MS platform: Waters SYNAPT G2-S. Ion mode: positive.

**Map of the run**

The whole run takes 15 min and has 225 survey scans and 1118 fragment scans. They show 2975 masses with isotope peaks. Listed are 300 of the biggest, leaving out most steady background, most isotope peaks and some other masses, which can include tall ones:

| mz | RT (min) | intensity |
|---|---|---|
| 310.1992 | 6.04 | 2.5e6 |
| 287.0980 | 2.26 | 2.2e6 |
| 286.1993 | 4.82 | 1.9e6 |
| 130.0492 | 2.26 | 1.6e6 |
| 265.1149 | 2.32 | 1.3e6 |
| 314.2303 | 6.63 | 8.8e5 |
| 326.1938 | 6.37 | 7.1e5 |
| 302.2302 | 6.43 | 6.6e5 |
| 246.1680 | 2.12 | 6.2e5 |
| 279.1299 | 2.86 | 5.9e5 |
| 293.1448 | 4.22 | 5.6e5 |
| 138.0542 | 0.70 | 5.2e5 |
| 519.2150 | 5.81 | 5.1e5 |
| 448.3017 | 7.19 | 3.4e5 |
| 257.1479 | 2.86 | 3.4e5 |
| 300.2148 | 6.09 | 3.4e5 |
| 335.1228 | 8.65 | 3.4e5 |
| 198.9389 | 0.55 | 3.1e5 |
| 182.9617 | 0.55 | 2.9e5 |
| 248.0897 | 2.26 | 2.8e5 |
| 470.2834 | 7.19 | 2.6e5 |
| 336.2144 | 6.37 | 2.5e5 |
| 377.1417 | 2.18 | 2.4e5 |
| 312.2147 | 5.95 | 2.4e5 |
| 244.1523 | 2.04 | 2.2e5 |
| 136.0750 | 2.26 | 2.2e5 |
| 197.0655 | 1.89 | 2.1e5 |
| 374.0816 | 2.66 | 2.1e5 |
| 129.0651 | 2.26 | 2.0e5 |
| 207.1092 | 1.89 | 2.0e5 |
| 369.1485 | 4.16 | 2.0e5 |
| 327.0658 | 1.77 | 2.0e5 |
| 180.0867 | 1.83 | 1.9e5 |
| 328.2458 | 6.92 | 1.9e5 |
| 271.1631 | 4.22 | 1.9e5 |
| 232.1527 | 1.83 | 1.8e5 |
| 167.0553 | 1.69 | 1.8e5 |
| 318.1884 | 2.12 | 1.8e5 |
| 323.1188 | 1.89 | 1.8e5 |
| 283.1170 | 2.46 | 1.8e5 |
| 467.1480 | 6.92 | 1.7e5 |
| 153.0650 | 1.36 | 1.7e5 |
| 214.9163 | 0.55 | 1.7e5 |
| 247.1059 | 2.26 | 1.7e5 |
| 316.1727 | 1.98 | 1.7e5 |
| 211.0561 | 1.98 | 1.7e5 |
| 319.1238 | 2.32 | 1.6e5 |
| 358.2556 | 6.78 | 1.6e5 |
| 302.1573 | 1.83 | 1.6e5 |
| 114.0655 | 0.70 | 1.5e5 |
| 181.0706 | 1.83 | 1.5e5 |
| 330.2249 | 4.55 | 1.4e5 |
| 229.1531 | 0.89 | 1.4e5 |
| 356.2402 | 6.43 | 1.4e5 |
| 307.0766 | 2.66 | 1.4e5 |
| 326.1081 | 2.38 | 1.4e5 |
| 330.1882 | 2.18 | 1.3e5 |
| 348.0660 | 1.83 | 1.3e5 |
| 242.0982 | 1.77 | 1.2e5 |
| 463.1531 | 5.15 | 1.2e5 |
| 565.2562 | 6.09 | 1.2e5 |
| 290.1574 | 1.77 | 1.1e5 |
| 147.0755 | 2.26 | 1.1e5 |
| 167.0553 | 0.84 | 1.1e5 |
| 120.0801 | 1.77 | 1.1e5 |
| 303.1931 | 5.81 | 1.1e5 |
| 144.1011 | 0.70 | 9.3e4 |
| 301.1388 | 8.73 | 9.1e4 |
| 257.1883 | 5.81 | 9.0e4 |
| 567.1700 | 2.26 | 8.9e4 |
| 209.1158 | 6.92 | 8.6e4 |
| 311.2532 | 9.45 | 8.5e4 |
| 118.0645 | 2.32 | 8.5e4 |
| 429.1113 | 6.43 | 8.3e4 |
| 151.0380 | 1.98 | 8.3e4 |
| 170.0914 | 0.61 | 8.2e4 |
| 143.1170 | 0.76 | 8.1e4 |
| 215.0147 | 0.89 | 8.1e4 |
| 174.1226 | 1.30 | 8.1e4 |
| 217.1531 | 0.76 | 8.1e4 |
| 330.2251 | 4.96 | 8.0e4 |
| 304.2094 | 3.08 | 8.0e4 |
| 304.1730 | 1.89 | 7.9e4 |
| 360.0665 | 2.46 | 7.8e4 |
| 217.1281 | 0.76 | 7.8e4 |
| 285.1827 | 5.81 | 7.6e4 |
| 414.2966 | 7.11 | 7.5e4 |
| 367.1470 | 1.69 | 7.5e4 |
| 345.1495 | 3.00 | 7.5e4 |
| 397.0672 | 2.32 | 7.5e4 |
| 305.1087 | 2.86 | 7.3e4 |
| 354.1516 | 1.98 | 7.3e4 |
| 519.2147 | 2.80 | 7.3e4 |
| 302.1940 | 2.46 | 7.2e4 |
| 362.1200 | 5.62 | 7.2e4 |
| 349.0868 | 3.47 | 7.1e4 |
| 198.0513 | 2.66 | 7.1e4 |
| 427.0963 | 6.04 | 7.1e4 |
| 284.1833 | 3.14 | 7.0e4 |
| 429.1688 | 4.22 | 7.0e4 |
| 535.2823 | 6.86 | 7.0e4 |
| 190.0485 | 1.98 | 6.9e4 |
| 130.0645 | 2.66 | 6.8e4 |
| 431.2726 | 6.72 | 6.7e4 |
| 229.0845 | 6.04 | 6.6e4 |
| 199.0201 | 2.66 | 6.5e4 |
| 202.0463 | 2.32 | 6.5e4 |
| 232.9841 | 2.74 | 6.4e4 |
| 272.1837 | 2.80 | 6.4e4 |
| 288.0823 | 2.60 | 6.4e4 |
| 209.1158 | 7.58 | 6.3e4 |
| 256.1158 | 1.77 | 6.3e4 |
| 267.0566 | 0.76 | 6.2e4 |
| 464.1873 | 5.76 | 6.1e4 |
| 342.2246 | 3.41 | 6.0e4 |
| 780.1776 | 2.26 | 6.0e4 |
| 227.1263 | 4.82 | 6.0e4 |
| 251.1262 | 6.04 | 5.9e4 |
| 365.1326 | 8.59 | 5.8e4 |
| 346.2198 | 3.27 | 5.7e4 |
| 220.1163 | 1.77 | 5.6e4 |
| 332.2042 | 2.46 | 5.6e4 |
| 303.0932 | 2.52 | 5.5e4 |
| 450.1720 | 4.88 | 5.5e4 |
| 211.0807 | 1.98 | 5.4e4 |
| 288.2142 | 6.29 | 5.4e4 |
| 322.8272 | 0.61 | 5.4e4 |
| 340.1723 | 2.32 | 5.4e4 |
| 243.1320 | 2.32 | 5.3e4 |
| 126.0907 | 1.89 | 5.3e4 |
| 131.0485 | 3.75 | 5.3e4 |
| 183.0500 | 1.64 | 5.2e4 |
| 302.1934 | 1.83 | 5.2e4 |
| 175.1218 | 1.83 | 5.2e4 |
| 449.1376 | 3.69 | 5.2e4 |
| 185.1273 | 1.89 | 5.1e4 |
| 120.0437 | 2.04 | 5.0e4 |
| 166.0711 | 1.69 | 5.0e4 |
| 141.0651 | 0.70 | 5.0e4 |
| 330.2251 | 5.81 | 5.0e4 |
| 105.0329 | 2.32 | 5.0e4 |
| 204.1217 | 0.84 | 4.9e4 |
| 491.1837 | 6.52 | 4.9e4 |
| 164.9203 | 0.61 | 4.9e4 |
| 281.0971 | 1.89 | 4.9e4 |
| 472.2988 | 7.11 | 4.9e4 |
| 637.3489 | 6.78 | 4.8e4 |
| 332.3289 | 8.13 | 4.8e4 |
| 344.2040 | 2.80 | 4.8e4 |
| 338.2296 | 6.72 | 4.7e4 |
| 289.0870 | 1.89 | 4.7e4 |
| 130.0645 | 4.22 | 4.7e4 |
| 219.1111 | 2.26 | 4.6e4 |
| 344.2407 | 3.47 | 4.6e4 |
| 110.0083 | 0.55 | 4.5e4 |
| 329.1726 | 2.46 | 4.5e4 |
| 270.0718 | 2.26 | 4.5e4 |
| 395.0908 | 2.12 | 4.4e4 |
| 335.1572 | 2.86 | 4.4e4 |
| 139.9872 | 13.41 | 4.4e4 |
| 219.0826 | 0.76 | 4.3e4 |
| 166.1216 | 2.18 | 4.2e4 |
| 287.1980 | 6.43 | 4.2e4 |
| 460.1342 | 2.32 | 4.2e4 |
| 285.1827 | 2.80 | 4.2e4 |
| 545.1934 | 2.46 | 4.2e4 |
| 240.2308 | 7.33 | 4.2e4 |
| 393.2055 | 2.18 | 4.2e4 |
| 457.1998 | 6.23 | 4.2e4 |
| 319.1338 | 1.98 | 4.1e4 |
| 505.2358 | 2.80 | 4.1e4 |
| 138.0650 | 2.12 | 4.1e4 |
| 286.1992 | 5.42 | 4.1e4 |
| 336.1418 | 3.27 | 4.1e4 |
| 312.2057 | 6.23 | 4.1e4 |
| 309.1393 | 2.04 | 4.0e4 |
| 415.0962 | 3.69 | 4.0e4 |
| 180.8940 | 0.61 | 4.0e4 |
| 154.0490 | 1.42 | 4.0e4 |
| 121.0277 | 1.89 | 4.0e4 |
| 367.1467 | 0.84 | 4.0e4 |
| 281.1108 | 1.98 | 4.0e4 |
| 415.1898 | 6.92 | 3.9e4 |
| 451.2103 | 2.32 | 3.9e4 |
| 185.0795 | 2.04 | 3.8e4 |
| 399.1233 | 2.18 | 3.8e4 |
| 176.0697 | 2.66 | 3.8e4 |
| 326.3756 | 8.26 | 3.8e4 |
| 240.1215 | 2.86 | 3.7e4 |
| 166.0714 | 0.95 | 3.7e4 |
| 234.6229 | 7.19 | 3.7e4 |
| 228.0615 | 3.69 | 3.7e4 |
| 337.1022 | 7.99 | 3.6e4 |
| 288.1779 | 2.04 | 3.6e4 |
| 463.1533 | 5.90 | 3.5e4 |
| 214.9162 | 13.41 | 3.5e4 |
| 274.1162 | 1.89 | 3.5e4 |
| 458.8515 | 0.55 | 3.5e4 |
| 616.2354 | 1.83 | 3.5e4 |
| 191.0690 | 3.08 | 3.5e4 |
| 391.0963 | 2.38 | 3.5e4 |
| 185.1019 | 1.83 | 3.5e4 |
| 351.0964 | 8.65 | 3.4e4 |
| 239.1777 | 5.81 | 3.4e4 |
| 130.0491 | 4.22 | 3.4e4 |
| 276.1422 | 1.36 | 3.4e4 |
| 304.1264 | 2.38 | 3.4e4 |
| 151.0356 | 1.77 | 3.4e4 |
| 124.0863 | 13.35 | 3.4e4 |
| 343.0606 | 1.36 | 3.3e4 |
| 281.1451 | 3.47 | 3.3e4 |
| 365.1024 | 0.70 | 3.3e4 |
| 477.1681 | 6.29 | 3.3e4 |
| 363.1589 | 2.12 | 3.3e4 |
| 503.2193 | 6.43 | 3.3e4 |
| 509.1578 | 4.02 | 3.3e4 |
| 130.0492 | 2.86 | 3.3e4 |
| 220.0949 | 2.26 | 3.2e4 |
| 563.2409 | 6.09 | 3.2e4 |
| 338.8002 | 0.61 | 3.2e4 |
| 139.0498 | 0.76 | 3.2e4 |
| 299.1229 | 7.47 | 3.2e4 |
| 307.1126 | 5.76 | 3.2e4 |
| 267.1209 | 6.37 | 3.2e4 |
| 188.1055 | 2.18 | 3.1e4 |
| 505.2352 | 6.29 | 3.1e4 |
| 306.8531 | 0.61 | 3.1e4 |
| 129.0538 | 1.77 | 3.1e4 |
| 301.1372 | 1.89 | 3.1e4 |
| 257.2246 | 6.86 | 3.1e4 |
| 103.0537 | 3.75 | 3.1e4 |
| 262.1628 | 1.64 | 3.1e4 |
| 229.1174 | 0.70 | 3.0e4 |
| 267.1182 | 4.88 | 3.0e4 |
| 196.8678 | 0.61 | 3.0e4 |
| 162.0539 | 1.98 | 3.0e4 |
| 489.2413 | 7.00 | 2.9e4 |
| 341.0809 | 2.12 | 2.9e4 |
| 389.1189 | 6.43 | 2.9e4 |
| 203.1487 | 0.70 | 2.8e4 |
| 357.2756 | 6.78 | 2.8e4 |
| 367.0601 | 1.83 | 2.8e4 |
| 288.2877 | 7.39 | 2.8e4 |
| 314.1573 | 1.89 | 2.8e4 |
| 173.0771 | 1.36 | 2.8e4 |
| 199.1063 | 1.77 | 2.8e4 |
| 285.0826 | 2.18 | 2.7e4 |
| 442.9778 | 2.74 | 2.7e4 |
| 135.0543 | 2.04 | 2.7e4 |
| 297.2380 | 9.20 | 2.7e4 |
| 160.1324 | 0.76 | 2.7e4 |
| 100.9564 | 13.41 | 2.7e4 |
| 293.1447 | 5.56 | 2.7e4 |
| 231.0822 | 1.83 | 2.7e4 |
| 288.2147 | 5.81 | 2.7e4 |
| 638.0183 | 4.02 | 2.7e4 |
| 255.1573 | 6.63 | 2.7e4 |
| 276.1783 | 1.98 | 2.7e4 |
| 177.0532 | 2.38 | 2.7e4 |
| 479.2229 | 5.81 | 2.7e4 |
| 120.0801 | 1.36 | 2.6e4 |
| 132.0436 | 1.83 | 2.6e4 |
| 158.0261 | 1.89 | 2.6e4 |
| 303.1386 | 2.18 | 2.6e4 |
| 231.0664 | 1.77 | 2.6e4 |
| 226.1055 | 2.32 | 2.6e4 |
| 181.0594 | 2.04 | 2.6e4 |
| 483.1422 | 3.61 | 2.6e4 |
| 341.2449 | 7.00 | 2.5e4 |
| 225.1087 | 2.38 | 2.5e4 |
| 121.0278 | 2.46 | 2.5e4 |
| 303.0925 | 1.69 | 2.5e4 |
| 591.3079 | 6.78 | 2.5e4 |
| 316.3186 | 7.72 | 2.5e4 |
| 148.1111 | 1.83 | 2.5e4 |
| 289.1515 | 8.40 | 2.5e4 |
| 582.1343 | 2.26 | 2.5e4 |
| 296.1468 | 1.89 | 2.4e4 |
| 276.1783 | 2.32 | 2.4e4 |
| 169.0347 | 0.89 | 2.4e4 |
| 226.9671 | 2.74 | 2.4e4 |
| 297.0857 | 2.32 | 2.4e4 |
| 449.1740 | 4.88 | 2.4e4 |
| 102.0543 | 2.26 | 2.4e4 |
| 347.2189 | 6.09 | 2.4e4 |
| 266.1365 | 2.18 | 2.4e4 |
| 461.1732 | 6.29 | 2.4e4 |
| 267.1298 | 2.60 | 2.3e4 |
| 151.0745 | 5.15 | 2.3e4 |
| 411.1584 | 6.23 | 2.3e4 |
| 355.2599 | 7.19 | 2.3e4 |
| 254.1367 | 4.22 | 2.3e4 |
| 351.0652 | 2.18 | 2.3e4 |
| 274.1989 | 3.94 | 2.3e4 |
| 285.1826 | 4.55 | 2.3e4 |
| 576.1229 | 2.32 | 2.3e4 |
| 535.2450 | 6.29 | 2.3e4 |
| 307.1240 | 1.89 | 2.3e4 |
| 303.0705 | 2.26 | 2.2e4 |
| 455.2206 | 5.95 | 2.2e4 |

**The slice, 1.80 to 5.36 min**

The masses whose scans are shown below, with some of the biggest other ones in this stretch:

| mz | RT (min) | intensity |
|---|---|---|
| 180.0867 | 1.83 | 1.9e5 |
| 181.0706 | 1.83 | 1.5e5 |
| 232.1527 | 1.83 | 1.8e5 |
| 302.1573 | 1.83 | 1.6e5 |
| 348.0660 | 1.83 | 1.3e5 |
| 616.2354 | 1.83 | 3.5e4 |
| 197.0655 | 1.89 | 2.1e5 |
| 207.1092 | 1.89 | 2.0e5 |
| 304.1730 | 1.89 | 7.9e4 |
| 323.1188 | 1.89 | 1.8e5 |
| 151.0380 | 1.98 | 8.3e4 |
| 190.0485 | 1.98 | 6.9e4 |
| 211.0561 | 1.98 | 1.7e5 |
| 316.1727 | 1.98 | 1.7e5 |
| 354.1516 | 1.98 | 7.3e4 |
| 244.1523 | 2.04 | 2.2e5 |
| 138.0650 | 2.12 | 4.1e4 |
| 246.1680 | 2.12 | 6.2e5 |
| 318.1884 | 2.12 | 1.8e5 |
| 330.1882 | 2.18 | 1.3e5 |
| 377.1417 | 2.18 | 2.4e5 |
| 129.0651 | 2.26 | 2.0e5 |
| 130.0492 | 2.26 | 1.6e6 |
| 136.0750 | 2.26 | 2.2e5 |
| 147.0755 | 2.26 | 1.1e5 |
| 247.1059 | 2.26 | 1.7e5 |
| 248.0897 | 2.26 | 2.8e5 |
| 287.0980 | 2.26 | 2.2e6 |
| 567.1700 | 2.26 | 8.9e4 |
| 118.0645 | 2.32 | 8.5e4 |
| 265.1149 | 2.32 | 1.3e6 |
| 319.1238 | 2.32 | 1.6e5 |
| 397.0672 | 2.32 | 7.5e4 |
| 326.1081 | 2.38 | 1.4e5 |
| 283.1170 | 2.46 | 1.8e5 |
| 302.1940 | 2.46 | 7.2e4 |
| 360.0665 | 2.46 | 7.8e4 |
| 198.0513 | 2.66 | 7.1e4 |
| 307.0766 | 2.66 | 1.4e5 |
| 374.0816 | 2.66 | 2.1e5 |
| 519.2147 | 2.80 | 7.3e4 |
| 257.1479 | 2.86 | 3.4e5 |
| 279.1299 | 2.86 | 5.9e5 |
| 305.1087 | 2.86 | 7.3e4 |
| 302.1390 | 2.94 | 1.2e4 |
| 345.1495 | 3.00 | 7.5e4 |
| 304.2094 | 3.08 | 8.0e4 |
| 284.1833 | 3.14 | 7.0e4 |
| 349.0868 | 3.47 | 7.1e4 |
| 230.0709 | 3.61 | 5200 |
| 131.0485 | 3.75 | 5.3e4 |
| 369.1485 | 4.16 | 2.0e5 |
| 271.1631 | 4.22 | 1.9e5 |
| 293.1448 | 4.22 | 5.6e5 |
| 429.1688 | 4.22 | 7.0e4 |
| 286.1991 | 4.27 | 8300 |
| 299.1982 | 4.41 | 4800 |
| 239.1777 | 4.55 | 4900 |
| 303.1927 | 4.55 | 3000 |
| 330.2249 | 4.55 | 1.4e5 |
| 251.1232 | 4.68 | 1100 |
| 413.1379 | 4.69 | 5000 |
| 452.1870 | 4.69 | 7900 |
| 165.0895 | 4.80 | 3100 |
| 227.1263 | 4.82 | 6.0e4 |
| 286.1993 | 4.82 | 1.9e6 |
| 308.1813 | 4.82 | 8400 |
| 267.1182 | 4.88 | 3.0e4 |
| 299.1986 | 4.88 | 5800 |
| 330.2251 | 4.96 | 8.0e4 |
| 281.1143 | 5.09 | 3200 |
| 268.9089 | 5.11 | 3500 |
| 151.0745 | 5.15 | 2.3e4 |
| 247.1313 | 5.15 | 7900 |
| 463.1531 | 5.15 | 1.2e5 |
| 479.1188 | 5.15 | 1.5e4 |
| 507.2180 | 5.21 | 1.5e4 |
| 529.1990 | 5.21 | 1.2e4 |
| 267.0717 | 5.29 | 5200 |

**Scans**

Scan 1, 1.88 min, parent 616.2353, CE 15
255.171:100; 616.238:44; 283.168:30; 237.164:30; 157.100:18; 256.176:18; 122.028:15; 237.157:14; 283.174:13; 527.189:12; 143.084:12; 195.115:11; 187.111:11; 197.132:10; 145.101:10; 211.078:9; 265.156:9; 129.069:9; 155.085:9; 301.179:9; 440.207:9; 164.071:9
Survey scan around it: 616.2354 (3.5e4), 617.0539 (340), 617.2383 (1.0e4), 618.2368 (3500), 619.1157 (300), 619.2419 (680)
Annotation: No confident match or formula.

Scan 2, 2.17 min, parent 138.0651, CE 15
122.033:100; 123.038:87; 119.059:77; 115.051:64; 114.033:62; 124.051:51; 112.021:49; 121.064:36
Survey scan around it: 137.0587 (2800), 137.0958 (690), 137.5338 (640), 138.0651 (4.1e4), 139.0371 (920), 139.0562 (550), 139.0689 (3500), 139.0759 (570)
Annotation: Tentative composition C6H8N3O+. This scan alone may not settle the call. Much of the strong signal is not assigned to this ion.

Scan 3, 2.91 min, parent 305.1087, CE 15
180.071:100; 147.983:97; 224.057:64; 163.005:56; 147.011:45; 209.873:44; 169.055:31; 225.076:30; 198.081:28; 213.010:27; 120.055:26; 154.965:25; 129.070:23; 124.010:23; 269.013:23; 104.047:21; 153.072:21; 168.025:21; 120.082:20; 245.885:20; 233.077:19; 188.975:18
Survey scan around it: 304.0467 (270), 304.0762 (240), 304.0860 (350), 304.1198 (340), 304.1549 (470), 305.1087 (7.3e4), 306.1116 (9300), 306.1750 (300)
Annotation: Low-mass fragments fit 120.082 C8H10N+. Commonly read as 120.082 (phenylalanine immonium), though other structures fit.

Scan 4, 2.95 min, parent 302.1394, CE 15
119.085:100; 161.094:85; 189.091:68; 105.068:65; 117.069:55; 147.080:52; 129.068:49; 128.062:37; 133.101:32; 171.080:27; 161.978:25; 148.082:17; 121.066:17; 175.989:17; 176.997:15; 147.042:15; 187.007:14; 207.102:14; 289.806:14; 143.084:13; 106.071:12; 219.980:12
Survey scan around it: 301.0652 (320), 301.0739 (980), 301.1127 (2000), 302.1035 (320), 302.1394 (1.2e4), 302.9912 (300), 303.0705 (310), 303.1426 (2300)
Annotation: Tentative composition C17H20NO4+. (p = 0.55)

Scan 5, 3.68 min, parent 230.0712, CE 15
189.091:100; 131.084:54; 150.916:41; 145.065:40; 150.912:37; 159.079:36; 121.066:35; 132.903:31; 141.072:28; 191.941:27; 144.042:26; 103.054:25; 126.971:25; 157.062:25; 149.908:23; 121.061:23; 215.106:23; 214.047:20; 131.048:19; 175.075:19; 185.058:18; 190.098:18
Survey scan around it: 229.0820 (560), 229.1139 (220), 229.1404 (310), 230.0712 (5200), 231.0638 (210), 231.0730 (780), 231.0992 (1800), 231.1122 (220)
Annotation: The ion is C14H13ClN+. This scan alone may not settle the call. Much of the strong signal is not assigned to this ion.

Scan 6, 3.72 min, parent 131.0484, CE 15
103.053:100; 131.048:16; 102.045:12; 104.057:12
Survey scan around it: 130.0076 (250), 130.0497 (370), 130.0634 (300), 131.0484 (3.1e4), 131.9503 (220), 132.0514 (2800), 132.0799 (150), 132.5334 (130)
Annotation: Precursor loses CO to 103.053. The ion is C9H7O+. This scan alone may not settle the call. (p = 0.98)

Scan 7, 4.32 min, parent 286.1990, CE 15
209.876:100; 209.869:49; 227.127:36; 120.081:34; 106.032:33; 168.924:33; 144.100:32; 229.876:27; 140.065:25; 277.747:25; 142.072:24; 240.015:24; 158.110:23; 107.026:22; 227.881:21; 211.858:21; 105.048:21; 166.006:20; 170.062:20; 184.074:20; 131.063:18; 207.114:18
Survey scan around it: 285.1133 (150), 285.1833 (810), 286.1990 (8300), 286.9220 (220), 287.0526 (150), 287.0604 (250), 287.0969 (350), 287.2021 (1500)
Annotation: Precursor loses C3H9N to 227.127.

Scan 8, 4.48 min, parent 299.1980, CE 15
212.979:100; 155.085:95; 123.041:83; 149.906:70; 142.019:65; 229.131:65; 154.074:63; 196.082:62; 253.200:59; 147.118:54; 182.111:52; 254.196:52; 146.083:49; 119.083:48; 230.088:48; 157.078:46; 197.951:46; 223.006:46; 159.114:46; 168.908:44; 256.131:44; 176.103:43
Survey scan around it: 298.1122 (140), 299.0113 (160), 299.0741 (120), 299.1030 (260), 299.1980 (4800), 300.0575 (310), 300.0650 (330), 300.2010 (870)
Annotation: The ion is C20H27O2+. This scan alone may not settle the call. Much of the strong signal is not assigned to this ion.

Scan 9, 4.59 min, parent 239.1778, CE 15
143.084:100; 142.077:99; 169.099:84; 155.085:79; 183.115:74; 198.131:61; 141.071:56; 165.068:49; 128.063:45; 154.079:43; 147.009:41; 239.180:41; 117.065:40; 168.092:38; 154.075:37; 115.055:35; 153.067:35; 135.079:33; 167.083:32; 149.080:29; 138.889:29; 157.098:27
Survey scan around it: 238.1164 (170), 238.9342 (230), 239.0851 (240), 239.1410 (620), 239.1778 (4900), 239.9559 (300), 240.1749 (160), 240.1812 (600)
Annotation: Precursor loses C4H8 to 183.115. Tentative composition C18H23+. This scan alone may not settle the call. Much of the strong signal is not assigned to this ion.

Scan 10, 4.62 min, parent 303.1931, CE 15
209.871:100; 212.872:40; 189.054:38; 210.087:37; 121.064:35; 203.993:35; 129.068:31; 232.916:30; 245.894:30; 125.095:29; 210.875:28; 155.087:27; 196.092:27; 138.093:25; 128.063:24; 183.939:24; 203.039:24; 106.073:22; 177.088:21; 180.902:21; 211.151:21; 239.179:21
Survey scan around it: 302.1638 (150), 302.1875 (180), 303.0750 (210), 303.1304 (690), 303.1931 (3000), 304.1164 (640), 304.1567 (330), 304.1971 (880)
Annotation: Precursor loses CH2O2 + H2O to 239.179. The ion is C19H27O3+. This scan alone may not settle the call. Much of the strong signal is not assigned to this ion.

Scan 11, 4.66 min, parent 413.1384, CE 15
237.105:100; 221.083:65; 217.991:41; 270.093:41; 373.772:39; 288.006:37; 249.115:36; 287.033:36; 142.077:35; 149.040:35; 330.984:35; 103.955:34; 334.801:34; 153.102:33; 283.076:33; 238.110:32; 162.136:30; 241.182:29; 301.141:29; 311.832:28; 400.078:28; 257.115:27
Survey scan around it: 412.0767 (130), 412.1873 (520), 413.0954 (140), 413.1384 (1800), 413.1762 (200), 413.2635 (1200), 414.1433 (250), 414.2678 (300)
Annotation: Precursor loses C6H8O6 to 237.105. The spectrum may be mixed.

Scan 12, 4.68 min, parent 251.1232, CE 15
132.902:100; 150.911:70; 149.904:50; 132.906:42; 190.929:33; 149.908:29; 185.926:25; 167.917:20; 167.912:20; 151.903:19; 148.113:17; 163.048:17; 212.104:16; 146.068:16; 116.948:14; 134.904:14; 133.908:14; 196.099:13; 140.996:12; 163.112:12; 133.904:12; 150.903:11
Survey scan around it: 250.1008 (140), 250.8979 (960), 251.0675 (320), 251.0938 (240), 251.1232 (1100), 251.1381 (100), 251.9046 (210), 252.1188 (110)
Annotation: Low-mass fragments fit 148.113 C10H14N+. The spectrum may be mixed.

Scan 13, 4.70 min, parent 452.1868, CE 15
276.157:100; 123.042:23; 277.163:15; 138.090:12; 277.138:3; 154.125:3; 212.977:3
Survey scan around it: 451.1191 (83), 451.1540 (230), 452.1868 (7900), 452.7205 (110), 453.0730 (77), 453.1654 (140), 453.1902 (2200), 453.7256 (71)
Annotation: Precursor loses C6H8O6 to 276.157. Likely formula C22H29NO9 ([M+H]+, ion C22H30NO9+). (p = 0.90). Class: Organooxygen compounds.
Structure candidates for C22H29NO9 [M+H]+, most likely first:
  O=C(O)C1OC(Oc2cc(CCC=CC(=O)N3CCCCC3)ccc2O)C(O)C(O)C1O (in silico) 0.08
  O=C(O)C1OC(Oc2ccc(CCC=CC(=O)N3CCCCC3)cc2O)C(O)C(O)C1O (in silico) 0.03
  something else 0.89

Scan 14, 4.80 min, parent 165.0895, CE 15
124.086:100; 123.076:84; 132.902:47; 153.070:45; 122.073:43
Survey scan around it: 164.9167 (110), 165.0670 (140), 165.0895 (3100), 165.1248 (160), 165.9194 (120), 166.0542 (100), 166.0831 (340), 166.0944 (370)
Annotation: Tentative composition C10H13O2+. This scan alone may not settle the call. Much of the strong signal is not assigned to this ion.

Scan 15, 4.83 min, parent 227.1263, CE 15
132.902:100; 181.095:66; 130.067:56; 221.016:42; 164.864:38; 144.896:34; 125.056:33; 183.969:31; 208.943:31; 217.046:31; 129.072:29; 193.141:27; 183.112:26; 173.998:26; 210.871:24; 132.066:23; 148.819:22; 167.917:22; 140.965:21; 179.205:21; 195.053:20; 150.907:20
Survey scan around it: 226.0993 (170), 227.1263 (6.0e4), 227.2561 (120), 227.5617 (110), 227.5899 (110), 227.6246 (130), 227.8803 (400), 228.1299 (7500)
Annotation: Tentative composition C12H19O4+. This scan alone may not settle the call. Much of the strong signal is not assigned to this ion.

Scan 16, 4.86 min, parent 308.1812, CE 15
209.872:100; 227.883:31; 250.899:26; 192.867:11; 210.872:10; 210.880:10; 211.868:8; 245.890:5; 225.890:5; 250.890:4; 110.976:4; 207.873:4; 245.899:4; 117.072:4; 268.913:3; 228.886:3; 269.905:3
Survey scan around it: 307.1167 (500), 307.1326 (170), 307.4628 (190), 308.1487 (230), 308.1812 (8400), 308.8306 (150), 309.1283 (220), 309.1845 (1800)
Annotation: Tentative composition C15H27NNaO4+. This ion alone may not settle the call. Much of the strong signal is not assigned to this ion.

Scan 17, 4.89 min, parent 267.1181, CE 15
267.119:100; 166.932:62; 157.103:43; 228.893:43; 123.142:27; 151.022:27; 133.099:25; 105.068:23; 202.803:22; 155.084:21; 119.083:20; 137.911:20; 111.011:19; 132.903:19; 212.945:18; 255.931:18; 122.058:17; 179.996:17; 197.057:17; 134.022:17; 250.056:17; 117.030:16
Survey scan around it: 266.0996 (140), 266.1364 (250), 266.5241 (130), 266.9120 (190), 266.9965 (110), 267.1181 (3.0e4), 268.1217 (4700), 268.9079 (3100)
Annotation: No annotation.

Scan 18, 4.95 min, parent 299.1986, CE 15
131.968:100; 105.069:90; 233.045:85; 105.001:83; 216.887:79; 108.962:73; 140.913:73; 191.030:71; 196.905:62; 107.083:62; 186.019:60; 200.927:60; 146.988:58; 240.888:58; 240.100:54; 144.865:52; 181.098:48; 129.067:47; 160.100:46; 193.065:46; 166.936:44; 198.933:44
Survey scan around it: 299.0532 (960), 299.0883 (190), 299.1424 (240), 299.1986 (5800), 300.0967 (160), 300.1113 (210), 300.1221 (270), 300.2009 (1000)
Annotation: The ion is C20H27O2+. This scan alone may not settle the call. Much of the strong signal is not assigned to this ion.

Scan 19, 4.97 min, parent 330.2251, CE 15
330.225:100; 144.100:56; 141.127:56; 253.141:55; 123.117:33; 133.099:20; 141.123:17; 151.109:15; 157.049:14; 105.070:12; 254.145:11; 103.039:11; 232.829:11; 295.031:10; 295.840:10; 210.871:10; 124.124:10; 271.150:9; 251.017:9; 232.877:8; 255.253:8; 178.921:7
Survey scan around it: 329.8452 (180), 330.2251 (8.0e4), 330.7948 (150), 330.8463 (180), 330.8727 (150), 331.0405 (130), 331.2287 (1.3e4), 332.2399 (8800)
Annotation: Tentative composition C17H32NO5+. This scan alone may not settle the call.

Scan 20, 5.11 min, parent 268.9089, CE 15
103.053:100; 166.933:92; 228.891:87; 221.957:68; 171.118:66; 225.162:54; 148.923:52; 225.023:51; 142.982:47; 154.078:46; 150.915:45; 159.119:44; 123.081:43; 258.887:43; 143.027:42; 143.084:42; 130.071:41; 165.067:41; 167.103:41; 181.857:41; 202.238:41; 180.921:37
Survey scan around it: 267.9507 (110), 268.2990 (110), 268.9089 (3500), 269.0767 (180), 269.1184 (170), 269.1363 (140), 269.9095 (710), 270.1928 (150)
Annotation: Unknown.

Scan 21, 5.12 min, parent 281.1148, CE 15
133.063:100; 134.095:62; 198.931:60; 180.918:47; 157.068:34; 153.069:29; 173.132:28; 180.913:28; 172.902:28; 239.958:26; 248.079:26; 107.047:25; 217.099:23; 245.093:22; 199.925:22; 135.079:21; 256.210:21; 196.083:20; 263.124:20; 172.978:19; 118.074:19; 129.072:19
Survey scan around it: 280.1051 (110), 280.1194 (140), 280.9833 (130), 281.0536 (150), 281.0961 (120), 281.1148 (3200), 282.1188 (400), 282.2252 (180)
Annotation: Precursor loses 2 H2O to 245.093, CH2O2 + H2O to 217.099. The ion is C18H17O3+. This scan alone may not settle the call. Much of the strong signal is not assigned to this ion.

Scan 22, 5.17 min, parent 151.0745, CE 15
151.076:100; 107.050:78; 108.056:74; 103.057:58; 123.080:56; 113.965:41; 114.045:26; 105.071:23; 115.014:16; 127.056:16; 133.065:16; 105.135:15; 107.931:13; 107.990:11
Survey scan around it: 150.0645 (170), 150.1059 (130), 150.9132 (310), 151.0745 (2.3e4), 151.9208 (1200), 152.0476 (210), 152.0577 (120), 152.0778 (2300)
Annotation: Precursor loses H2O to 133.065, CO to 123.080. Likely formula C9H10O2 ([M+H]+, ion C9H11O2+). (p = 0.86)

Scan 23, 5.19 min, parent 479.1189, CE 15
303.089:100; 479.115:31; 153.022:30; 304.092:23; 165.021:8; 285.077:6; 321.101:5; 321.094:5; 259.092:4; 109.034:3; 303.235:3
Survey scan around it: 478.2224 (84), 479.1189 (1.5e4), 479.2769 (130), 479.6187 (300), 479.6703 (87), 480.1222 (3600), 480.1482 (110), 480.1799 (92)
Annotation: Precursor loses C6H8O6 to 303.089. The ion is C22H23O12+. This scan alone may not settle the call. (p = 0.96)

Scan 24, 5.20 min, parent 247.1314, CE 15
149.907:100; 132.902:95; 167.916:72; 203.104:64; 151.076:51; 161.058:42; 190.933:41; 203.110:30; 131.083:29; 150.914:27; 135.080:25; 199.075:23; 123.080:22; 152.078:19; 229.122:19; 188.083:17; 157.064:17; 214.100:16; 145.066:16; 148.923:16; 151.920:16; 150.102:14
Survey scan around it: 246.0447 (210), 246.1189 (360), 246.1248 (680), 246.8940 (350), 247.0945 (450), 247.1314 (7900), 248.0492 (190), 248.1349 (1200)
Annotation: Precursor loses H2O to 229.122. Tentative composition C15H19O3+. This scan alone may not settle the call. Much of the strong signal is not assigned to this ion.

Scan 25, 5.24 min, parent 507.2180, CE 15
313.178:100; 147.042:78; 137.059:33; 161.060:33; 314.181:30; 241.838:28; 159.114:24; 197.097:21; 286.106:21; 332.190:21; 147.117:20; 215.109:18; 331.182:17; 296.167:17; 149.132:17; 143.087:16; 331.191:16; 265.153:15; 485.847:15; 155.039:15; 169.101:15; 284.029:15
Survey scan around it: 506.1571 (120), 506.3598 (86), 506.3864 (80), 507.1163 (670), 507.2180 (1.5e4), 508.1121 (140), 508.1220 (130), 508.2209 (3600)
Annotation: Tentative composition C26H35O10+. This ion alone may not settle the call.

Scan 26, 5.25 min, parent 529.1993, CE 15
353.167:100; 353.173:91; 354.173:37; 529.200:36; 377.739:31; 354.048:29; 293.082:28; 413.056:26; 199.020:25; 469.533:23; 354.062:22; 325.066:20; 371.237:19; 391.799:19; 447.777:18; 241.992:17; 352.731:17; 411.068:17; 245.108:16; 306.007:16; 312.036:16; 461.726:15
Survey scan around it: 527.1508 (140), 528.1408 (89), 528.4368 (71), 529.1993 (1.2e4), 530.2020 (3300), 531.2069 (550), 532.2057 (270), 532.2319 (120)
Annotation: Precursor loses C6H8O6 to 353.167. Tentative composition C26H34NaO10+. This scan alone may not settle the call. Much of the strong signal is not assigned to this ion.

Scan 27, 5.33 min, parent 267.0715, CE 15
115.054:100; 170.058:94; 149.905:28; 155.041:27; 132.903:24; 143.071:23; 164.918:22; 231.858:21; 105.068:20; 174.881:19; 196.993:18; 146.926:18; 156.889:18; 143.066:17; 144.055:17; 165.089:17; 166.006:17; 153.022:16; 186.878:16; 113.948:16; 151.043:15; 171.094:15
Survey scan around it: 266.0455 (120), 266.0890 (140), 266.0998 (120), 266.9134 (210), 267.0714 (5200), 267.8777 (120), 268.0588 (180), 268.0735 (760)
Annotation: Tentative composition C13H12N2NaO3+. This scan alone may not settle the call. Much of the strong signal is not assigned to this ion.

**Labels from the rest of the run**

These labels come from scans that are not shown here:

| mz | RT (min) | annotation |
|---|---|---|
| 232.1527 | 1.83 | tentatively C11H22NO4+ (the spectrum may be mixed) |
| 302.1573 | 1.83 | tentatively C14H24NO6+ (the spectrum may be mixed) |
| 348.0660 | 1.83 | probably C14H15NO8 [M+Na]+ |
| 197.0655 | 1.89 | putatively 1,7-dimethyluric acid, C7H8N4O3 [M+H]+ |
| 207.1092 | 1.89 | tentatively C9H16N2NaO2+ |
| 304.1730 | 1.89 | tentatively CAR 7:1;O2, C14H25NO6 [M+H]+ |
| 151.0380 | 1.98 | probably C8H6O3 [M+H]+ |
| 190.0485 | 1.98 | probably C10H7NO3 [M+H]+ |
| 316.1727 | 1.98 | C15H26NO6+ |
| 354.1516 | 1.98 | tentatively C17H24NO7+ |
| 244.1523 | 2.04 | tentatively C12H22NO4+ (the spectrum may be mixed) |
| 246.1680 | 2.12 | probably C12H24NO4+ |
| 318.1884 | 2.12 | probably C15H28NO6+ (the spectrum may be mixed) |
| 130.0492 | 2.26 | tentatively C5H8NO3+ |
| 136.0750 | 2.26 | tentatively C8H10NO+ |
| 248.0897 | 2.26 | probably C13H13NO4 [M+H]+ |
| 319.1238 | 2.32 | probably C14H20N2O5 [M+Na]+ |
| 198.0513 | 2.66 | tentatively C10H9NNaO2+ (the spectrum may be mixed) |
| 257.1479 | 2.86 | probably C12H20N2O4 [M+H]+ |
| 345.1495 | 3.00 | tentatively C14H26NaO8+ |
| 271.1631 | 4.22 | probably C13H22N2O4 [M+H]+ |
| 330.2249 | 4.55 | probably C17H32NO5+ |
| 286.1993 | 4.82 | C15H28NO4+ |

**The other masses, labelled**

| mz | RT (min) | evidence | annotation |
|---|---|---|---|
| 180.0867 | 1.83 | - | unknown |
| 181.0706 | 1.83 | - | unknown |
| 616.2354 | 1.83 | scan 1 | unknown |
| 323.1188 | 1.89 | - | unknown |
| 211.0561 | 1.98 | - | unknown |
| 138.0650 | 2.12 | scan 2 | tentatively C6H8N3O+ (the spectrum may be mixed) |
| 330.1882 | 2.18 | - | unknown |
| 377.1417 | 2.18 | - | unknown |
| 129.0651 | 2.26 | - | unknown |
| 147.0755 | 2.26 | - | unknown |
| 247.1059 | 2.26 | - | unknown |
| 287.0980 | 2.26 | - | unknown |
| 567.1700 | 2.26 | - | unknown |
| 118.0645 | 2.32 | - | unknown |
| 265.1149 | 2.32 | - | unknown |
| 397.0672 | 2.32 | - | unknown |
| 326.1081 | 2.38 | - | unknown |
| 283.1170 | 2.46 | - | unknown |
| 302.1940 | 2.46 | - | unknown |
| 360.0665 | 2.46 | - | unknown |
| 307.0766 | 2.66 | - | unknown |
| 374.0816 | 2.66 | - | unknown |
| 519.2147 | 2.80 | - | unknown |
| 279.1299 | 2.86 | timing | probably [M+Na]+ of the molecule that gives 257.1479 (C12H20N2O4) |
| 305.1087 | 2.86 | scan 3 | unknown |
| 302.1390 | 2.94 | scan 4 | tentatively C17H20NO4+ |
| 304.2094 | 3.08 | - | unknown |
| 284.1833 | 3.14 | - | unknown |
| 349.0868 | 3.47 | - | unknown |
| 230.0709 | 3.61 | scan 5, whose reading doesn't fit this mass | unknown |
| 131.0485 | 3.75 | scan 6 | probably C9H7O+ |
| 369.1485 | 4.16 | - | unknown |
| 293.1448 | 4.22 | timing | probably [M+Na]+ of the molecule that gives 271.1631 (C13H22N2O4) |
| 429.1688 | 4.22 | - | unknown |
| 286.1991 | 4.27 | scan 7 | unknown |
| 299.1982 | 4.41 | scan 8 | probably C20H27O2+ (the spectrum may be mixed) |
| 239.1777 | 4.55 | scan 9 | tentatively C18H23+ (the spectrum may be mixed) |
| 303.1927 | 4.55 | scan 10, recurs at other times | probably C19H27O3+ (the spectrum may be mixed) (perhaps background, or a peak's tail) |
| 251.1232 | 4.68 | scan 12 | unknown |
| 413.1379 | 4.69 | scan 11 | unknown |
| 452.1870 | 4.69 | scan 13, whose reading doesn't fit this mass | unknown |
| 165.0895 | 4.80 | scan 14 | tentatively C10H13O2+ (the spectrum may be mixed) |
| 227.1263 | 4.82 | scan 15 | tentatively C12H19O4+ (the spectrum may be mixed) |
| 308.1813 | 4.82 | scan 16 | tentatively C15H27NNaO4+ (the spectrum may be mixed) |
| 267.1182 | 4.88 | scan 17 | unknown |
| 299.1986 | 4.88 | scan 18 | probably C20H27O2+ (the spectrum may be mixed) |
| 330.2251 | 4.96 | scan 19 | tentatively C17H32NO5+ |
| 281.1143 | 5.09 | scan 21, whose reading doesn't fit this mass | unknown |
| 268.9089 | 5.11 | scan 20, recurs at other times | unknown (perhaps background, or a peak's tail) |
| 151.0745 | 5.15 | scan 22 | probably C9H10O2 [M+H]+ |
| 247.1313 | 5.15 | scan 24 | tentatively C15H19O3+ (the spectrum may be mixed) |
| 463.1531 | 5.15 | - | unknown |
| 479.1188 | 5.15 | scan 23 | probably C22H23O12+ |
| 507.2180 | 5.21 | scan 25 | tentatively C26H35O10+ |
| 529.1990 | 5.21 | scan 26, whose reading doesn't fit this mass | unknown |
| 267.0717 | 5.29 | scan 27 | tentatively C13H12N2NaO3+ (the spectrum may be mixed) |

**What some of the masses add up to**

- At 2.86 min, 2 masses probably come from one molecule, C12H20N2O4: 257.1479 [M+H]+ and 279.1299 [M+Na]+.
- At 4.22 min, 2 masses probably come from one molecule, C13H22N2O4: 271.1631 [M+H]+ and 293.1448 [M+Na]+.